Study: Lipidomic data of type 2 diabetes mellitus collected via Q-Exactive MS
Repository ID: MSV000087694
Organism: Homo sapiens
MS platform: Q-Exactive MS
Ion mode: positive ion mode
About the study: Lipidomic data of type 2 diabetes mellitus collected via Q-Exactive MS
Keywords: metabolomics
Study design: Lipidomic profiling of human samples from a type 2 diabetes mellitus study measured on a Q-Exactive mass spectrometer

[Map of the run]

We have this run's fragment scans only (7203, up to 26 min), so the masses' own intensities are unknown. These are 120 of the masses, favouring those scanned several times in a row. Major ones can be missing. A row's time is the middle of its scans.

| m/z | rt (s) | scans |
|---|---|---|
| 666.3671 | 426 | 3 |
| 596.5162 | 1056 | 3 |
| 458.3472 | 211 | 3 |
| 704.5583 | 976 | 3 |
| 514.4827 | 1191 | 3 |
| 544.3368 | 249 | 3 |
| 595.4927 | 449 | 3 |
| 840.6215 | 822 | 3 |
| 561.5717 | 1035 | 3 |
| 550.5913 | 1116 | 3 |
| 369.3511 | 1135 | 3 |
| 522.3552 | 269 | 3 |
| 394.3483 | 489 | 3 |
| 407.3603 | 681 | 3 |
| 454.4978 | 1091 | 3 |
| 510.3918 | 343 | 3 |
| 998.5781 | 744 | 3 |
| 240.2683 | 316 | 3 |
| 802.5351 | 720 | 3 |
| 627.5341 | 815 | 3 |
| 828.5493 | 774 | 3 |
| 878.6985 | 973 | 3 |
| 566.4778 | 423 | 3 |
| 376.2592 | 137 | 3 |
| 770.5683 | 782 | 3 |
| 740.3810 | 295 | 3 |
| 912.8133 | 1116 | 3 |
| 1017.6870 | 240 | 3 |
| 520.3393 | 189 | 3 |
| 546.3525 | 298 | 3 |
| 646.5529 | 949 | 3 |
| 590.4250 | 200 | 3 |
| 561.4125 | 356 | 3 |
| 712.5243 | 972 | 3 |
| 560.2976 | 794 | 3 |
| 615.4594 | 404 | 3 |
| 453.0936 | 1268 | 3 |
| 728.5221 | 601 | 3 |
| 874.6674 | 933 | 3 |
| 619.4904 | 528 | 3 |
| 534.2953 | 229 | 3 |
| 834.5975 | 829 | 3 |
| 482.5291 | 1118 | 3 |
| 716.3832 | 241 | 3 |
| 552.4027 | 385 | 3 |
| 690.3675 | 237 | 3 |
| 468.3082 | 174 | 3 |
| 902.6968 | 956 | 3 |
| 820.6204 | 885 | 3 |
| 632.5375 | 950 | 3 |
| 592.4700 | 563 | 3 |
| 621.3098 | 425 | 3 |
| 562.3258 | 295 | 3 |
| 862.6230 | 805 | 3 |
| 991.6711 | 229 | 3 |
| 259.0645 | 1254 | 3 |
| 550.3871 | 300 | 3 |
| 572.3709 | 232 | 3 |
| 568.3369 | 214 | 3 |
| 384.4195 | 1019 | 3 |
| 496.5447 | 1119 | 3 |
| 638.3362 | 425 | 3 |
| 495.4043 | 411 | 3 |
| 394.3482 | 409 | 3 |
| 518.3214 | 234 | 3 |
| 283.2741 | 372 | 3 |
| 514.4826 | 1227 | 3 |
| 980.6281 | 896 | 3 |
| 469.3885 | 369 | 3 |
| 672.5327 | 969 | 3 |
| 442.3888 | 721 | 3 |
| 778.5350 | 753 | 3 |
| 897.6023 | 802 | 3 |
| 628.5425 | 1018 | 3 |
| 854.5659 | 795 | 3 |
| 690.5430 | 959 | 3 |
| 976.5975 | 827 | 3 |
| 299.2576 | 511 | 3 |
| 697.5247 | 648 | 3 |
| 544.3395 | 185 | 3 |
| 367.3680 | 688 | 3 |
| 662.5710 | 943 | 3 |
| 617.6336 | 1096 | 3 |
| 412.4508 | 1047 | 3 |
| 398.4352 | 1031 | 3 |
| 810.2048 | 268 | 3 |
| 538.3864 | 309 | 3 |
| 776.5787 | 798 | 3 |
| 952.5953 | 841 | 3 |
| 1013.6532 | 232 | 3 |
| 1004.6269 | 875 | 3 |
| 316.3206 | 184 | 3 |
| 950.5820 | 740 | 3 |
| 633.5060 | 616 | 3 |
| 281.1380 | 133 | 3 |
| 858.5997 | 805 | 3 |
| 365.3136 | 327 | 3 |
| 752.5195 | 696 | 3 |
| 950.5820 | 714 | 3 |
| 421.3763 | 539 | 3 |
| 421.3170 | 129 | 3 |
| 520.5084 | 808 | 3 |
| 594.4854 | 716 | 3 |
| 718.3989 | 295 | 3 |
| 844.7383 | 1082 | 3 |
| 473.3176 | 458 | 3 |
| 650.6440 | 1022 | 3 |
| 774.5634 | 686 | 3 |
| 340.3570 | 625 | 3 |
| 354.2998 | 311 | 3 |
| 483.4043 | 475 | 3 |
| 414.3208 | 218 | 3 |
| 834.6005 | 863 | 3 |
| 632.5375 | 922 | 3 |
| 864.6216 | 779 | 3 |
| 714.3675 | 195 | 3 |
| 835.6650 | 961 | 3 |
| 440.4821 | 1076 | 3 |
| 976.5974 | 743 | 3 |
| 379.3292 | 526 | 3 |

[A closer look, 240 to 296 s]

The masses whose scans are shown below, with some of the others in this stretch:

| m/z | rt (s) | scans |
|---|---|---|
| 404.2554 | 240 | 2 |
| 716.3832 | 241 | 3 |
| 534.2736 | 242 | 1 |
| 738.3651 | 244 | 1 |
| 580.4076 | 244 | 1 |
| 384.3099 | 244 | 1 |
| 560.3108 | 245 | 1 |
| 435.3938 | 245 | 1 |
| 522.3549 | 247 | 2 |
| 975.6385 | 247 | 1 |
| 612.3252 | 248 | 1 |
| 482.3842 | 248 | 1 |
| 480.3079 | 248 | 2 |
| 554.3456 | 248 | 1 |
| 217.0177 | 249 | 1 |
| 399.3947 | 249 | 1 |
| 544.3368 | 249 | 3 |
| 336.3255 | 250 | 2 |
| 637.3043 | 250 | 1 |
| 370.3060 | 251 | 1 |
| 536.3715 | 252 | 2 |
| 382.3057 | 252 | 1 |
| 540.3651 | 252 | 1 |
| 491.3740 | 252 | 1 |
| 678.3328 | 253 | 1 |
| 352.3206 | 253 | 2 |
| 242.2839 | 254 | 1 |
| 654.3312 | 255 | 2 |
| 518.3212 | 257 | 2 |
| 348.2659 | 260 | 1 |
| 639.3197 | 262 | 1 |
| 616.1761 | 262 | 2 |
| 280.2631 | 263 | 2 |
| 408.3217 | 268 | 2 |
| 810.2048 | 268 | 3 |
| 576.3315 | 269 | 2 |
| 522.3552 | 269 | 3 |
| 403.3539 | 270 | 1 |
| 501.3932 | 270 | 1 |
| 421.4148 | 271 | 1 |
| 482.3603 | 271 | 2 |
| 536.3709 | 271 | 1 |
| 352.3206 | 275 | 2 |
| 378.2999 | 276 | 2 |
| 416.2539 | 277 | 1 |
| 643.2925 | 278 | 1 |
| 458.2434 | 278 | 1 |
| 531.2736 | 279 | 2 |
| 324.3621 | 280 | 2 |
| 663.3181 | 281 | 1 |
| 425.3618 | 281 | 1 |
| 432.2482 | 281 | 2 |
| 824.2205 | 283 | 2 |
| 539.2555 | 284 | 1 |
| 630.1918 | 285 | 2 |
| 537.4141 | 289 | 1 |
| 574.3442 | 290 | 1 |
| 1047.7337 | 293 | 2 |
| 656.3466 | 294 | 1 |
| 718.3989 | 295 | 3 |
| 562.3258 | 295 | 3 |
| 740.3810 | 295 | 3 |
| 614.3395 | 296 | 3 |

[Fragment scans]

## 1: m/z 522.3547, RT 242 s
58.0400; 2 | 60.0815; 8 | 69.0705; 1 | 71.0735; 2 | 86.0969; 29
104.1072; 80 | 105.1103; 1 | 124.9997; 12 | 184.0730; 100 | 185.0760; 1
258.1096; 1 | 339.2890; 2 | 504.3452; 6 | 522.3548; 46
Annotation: [M+H]+ of LPC 18:1, C26H52NO7P (rule-based lipid annotation).
Peak formulas, by exact mass:
- 60.0815: C3H10N+
- 86.0969: C5H12N+
- 104.1072: C5H14NO+
- 124.9997: C2H6O4P+
- 184.0730: C5H15NO4P+
- 504.3452: C26H51NO6P+
- 522.3548: precursor

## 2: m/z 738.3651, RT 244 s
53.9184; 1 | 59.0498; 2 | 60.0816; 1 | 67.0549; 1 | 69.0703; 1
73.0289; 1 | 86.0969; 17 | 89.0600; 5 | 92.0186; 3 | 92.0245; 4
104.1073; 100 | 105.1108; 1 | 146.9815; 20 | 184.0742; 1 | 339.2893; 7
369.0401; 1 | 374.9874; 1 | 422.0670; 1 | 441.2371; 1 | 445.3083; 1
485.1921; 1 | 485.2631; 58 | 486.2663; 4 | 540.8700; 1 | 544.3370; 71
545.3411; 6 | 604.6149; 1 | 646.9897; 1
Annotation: Low-mass fragments fit 104.1073 C5H14NO+, 86.0969 C5H12N+. Commonly read as 104.1073 (choline), though other structures fit.

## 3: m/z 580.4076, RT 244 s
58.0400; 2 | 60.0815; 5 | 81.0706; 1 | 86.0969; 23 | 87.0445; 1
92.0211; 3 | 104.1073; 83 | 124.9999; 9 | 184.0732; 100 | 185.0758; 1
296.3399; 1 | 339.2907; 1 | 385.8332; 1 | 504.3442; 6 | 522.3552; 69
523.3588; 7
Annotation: Tentative composition C28H59N3O7P+. Confidence 0.74. Likely class: Glycerophospholipids.
Peak formulas, by exact mass:
- 60.0815: C3H10N+
- 86.0969: C5H12N+
- 104.1073: C5H14NO+
- 124.9999: C2H6O4P+
- 184.0732: C5H15NO4P+
- 522.3552: C26H53NO7P+

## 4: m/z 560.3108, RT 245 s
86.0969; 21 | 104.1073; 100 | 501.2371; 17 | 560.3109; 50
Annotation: Elutes with scan 1, and together they fit one molecule, C26H52NO7P, as [M+H]+ there and [M+K]+ here. Probably LPC 18:1, C26H52NO7P, as [M+K]+. Confidence 0.89.
Peak formulas, by exact mass:
- 86.0969: C5H12N+
- 104.1073: C5H14NO+
- 560.3109: precursor

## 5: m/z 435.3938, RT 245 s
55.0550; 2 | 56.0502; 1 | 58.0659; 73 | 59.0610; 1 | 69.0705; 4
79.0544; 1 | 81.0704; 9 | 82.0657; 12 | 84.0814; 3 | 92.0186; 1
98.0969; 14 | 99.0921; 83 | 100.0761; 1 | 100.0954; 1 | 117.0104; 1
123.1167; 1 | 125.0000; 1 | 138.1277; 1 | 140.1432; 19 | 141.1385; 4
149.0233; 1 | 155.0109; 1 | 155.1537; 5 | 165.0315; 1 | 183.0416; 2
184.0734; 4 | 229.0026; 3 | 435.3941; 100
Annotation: Tentative composition C27H51N2O2+. Confidence 0.82.
Peak formulas, by exact mass:
- 58.0659: C3H8N+
- 69.0705: C5H9+
- 81.0704: C6H9+
- 82.0657: C5H8N+
- 98.0969: C6H12N+
- 99.0921: C5H11N2+
- 140.1432: C9H18N+
- 141.1385: C8H17N2+
- 155.1537: C9H19N2+
- 435.3941: precursor

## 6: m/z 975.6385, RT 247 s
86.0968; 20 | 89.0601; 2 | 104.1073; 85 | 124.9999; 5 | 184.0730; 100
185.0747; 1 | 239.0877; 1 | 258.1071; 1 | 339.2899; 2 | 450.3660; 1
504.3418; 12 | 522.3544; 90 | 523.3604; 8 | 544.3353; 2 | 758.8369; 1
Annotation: Low-mass fragments fit 104.1073 C5H14NO+, 86.0968 C5H12N+. Commonly read as 104.1073 (choline), though other structures fit.

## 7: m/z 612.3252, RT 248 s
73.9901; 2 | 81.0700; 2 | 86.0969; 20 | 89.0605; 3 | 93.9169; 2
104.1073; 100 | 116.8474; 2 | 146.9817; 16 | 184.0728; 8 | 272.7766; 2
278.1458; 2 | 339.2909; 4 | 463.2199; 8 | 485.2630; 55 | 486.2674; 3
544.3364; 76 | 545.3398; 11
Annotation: Low-mass fragments fit 104.1073 C5H14NO+, 86.0969 C5H12N+. Commonly read as 104.1073 (choline), though other structures fit.

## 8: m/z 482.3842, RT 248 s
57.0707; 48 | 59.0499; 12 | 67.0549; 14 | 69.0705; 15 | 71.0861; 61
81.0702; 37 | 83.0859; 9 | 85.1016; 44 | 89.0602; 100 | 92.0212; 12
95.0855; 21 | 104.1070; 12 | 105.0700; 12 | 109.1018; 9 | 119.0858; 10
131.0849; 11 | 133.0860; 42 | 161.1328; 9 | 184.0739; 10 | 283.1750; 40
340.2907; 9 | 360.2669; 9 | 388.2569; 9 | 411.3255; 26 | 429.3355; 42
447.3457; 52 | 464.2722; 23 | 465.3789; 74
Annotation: Low-mass fragments fit 161.1328 C12H17+, 133.0860 C6H13O3+, 119.0858 C9H11+, 109.1018 C8H13+, 105.0700 C8H9+, 104.1070 C5H14NO+, 95.0855 C7H11+, 89.0602 C4H9O2+, 85.1016 C6H13+, 83.0859 C6H11+, 81.0702 C6H9+, 71.0861 C5H11+, 69.0705 C5H9+, 67.0549 C5H7+. Commonly read as 133.0860 (polyethylene glycol unit), 89.0602 (polyethylene glycol unit), though other structures fit.

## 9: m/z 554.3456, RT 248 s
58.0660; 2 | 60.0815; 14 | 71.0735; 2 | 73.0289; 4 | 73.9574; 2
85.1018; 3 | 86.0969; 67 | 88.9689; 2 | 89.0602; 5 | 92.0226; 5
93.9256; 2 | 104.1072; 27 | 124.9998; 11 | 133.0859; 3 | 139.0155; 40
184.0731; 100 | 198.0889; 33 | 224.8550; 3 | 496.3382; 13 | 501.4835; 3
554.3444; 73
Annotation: C26H53NO9P+; most likely C26H53NO9P as [M]+. No structure assigned. Confidence 0.90. Likely class: Glycerophospholipids.
Peak formulas, by exact mass:
- 60.0815: C3H10N+
- 86.0969: C5H12N+
- 89.0602: C4H9O2+
- 104.1072: C5H14NO+
- 124.9998: C2H6O4P+
- 139.0155: C3H8O4P+
- 184.0731: C5H15NO4P+
- 198.0889: C6H17NO4P+
- 554.3444: precursor
Structure candidates for C26H53NO9P [M]+, most likely first:
- CCCCCCCCCCCCCCCC(=O)OCC(COP(=O)(OC)OCC[N+](C)(C)C)OC(=O)O (in silico), p=0.15
- something else, p=0.85

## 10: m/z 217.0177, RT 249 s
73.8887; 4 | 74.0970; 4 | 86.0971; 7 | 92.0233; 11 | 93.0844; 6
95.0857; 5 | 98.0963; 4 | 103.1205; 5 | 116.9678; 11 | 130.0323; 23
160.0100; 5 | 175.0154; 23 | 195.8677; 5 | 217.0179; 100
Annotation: No annotation.

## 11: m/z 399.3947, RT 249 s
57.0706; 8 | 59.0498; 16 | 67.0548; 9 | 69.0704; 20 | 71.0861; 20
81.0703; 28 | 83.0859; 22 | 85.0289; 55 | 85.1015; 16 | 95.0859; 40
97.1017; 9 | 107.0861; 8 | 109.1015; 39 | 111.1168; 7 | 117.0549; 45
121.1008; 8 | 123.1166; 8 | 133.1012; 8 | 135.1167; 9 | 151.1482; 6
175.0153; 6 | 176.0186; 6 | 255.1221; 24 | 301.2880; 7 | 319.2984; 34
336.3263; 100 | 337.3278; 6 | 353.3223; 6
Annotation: Low-mass fragments fit 151.1482 C11H19+, 135.1167 C10H15+, 133.1012 C10H13+, 123.1166 C9H15+, 117.0549 C5H9O3+, 111.1168 C8H15+, 109.1015 C8H13+, 107.0861 C8H11+, 97.1017 C7H13+, 95.0859 C7H11+, 85.1015 C6H13+, 85.0289 C4H5O2+, 83.0859 C6H11+, 81.0703 C6H9+, 71.0861 C5H11+, 69.0704 C5H9+, 67.0548 C5H7+, 59.0498 C3H7O+.

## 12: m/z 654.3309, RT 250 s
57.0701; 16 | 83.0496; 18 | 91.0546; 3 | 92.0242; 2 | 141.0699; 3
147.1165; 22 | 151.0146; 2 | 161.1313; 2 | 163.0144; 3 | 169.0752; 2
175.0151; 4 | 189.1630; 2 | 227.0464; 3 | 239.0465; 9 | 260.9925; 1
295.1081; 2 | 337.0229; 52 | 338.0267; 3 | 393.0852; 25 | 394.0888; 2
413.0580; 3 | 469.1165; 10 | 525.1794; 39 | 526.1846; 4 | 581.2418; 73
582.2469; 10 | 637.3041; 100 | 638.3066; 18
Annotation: Tentative composition C33H54NO8P2+.

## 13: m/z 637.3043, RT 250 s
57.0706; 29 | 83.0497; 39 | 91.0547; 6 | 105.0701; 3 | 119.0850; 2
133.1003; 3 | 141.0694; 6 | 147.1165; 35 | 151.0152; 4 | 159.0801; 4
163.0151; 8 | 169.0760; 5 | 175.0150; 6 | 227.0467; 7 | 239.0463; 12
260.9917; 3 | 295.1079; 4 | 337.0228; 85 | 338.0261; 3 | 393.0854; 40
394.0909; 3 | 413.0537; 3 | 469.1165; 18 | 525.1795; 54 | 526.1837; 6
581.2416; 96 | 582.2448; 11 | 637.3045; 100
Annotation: Tentative composition C33H51O8P2+.

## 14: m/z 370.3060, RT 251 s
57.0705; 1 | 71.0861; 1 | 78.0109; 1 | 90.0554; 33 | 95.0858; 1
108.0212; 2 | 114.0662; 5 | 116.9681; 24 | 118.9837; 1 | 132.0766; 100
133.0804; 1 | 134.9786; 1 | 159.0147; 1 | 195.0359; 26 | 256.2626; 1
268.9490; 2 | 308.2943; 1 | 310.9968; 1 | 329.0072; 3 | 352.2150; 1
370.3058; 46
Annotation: C20H40N3O3+; most likely C20H39N3O3 as [M+H]+. No structure assigned. Confidence 0.74. Likely class: Carboxylic acids and derivatives.
Peak formulas, by exact mass:
- 90.0554: C3H8NO2+
- 114.0662: C4H8N3O+
- 132.0766: C4H10N3O2+
- 370.3058: precursor

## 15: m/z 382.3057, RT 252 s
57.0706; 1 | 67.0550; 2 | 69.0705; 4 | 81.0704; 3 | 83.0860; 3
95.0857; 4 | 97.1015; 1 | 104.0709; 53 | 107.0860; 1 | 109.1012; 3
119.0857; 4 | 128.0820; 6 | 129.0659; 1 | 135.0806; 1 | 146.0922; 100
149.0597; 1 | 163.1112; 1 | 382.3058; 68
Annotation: Low-mass fragments fit 128.0820 C5H10N3O+, 104.0709 C4H10NO2+.

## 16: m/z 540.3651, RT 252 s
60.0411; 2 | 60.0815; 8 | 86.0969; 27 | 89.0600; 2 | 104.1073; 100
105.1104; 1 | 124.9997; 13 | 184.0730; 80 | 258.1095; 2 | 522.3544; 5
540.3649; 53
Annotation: C26H55NO8P+; most likely C26H54NO8P as [M+H]+. No structure assigned. Confidence 0.95. Likely class: Glycerophospholipids.
Peak formulas, by exact mass:
- 60.0815: C3H10N+
- 86.0969: C5H12N+
- 104.1073: C5H14NO+
- 124.9997: C2H6O4P+
- 184.0730: C5H15NO4P+
- 540.3649: precursor

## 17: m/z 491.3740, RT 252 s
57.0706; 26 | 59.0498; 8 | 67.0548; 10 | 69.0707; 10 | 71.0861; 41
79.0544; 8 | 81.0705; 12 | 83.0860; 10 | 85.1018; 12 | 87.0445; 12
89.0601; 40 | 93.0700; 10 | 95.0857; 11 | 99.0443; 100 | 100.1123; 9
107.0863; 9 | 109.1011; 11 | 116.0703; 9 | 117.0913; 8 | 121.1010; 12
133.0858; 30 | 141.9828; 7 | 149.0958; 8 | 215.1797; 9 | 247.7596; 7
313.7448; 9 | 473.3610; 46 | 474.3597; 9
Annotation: Tentative composition C30H51O5+. Confidence 0.69.
Peak formulas, by exact mass:
- 57.0706: C4H9+
- 59.0498: C3H7O+
- 67.0548: C5H7+
- 69.0707: C5H9+
- 71.0861: C5H11+
- 79.0544: C6H7+
- 81.0705: C6H9+
- 83.0860: C6H11+
- 85.1018: C6H13+
- 87.0445: C4H7O2+
- 93.0700: C7H9+
- 95.0857: C7H11+
- 99.0443: C5H7O2+
- 107.0863: C8H11+
- 109.1011: C8H13+
- 117.0913: C6H13O2+
- 121.1010: C9H13+
- 149.0958: C10H13O+
- 215.1797: C16H23+

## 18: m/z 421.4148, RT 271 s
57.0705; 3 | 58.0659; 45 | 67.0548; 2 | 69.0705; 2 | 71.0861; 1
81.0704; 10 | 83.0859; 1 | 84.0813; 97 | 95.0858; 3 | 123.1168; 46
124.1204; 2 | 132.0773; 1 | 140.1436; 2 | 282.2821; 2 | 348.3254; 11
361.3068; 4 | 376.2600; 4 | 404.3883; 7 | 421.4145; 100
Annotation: Composition C27H53N2O+; not identified further. Confidence 0.99.
Peak formulas, by exact mass:
- 58.0659: C3H8N+
- 81.0704: C6H9+
- 84.0813: C5H10N+
- 123.1168: C9H15+
- 404.3883: C27H50NO+
- 421.4145: precursor

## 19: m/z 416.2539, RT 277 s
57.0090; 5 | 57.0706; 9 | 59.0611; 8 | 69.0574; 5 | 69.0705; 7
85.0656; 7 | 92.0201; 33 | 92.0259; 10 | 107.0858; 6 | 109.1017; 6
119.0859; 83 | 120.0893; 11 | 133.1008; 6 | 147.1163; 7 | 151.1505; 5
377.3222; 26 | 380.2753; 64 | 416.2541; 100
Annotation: Low-mass fragments fit 119.0859 C9H11+, 109.1017 C8H13+, 107.0858 C8H11+, 69.0705 C5H9+.

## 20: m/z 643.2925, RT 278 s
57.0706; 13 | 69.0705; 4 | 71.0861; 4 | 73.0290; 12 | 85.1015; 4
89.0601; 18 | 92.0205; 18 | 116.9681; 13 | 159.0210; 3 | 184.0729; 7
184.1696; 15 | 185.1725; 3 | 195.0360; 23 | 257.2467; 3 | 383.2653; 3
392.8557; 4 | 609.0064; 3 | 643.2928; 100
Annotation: Low-mass fragments fit 89.0601 C4H9O2+, 85.1015 C6H13+, 73.0290 C3H5O2+, 71.0861 C5H11+, 69.0705 C5H9+. Commonly read as 89.0601 (polyethylene glycol unit), though other structures fit.

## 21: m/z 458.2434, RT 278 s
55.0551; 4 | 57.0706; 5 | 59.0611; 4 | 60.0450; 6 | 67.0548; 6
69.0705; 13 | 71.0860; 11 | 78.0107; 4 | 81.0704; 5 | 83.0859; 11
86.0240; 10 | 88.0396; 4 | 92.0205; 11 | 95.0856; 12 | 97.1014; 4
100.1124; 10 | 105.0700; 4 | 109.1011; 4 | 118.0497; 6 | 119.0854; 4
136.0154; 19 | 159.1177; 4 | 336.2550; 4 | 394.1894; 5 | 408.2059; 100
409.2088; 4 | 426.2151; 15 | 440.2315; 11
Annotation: Low-mass fragments fit 118.0497 C4H8NO3+, 100.1124 C6H14N+, 95.0856 C7H11+, 86.0240 C3H4NO2+, 83.0859 C6H11+, 81.0704 C6H9+, 71.0860 C5H11+, 69.0705 C5H9+, 67.0548 C5H7+, 60.0450 C2H6NO+, 57.0706 C4H9+.

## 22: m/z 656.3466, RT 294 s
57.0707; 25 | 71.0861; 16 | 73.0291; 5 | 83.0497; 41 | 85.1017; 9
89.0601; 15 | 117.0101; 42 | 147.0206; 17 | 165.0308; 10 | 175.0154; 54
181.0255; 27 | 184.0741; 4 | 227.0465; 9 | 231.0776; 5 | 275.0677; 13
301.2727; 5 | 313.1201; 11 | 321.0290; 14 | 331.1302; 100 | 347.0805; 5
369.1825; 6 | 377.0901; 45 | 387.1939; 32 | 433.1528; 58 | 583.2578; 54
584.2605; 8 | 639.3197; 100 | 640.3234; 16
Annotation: Low-mass fragments fit 89.0601 C4H9O2+, 85.1017 C6H13+, 83.0497 C5H7O+, 71.0861 C5H11+. Commonly read as 89.0601 (polyethylene glycol unit), though other structures fit.

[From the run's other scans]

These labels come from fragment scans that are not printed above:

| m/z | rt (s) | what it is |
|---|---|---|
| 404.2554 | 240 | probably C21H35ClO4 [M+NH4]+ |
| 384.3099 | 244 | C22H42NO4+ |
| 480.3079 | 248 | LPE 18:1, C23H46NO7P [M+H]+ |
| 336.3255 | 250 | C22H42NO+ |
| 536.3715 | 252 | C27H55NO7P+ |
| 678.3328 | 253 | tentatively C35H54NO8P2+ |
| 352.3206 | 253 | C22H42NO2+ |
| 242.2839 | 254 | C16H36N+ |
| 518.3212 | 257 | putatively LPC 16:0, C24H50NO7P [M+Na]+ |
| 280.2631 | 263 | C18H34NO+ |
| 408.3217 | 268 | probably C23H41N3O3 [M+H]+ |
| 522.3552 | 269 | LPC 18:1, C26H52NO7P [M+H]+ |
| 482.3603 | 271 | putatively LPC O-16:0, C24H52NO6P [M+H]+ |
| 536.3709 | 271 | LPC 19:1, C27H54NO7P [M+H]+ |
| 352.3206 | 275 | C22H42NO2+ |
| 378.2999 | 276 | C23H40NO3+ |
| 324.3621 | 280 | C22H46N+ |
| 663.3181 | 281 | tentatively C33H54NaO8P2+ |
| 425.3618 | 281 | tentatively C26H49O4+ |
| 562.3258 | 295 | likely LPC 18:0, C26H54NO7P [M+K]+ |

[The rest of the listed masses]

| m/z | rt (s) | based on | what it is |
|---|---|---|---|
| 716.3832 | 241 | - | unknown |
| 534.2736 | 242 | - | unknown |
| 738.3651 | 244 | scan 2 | unknown |
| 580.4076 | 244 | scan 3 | tentatively C28H59N3O7P+ |
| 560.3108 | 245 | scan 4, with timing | probably [M+K]+ of the molecule that gives 522.3549 (LPC 18:1) |
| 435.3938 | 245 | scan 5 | tentatively C27H51N2O2+ |
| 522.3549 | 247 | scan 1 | LPC 18:1, C26H52NO7P [M+H]+ |
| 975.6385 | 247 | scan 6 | unknown |
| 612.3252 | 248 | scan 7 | unknown |
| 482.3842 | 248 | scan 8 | unknown |
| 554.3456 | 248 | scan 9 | probably C26H53NO9P [M]+ |
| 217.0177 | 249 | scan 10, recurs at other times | unknown (perhaps background, or a peak's tail) |
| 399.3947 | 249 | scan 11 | unknown |
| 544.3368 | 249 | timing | probably [M+Na]+ of the molecule that gives 522.3549 (LPC 18:1) |
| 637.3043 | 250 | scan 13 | tentatively C33H51O8P2+ |
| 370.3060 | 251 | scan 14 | probably C20H39N3O3 [M+H]+ |
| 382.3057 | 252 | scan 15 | unknown |
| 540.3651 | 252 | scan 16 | probably C26H54NO8P [M+H]+ |
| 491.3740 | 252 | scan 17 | tentatively C30H51O5+ |
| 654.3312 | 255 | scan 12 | tentatively C33H54NO8P2+ |
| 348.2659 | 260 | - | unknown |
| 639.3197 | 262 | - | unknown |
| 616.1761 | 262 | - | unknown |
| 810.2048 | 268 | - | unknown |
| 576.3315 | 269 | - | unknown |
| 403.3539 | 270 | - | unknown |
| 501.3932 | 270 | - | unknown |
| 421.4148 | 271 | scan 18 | C27H53N2O+ |
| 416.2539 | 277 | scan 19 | unknown |
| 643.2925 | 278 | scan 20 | unknown |
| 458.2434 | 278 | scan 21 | unknown |
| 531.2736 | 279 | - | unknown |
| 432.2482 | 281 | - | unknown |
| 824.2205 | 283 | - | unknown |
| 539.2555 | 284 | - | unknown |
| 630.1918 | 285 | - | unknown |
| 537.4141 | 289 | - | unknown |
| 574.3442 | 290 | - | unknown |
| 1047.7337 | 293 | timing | probably [2M+H]+ of the molecule that gives 562.3258 (likely LPC 18:0) |
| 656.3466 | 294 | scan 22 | unknown |
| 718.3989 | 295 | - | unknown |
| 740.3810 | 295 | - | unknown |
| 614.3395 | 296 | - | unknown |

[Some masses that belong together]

- At 247 s, 3 masses probably come from one molecule, LPC 18:1 (C26H52NO7P): 522.3549 [M+H]+, 544.3368 [M+Na]+ and 560.3108 [M+K]+.
- At 295 s, 2 masses probably come from one molecule, likely LPC 18:0 (C26H54NO7P): 562.3258 [M+K]+ and 1047.7337 [2M+H]+.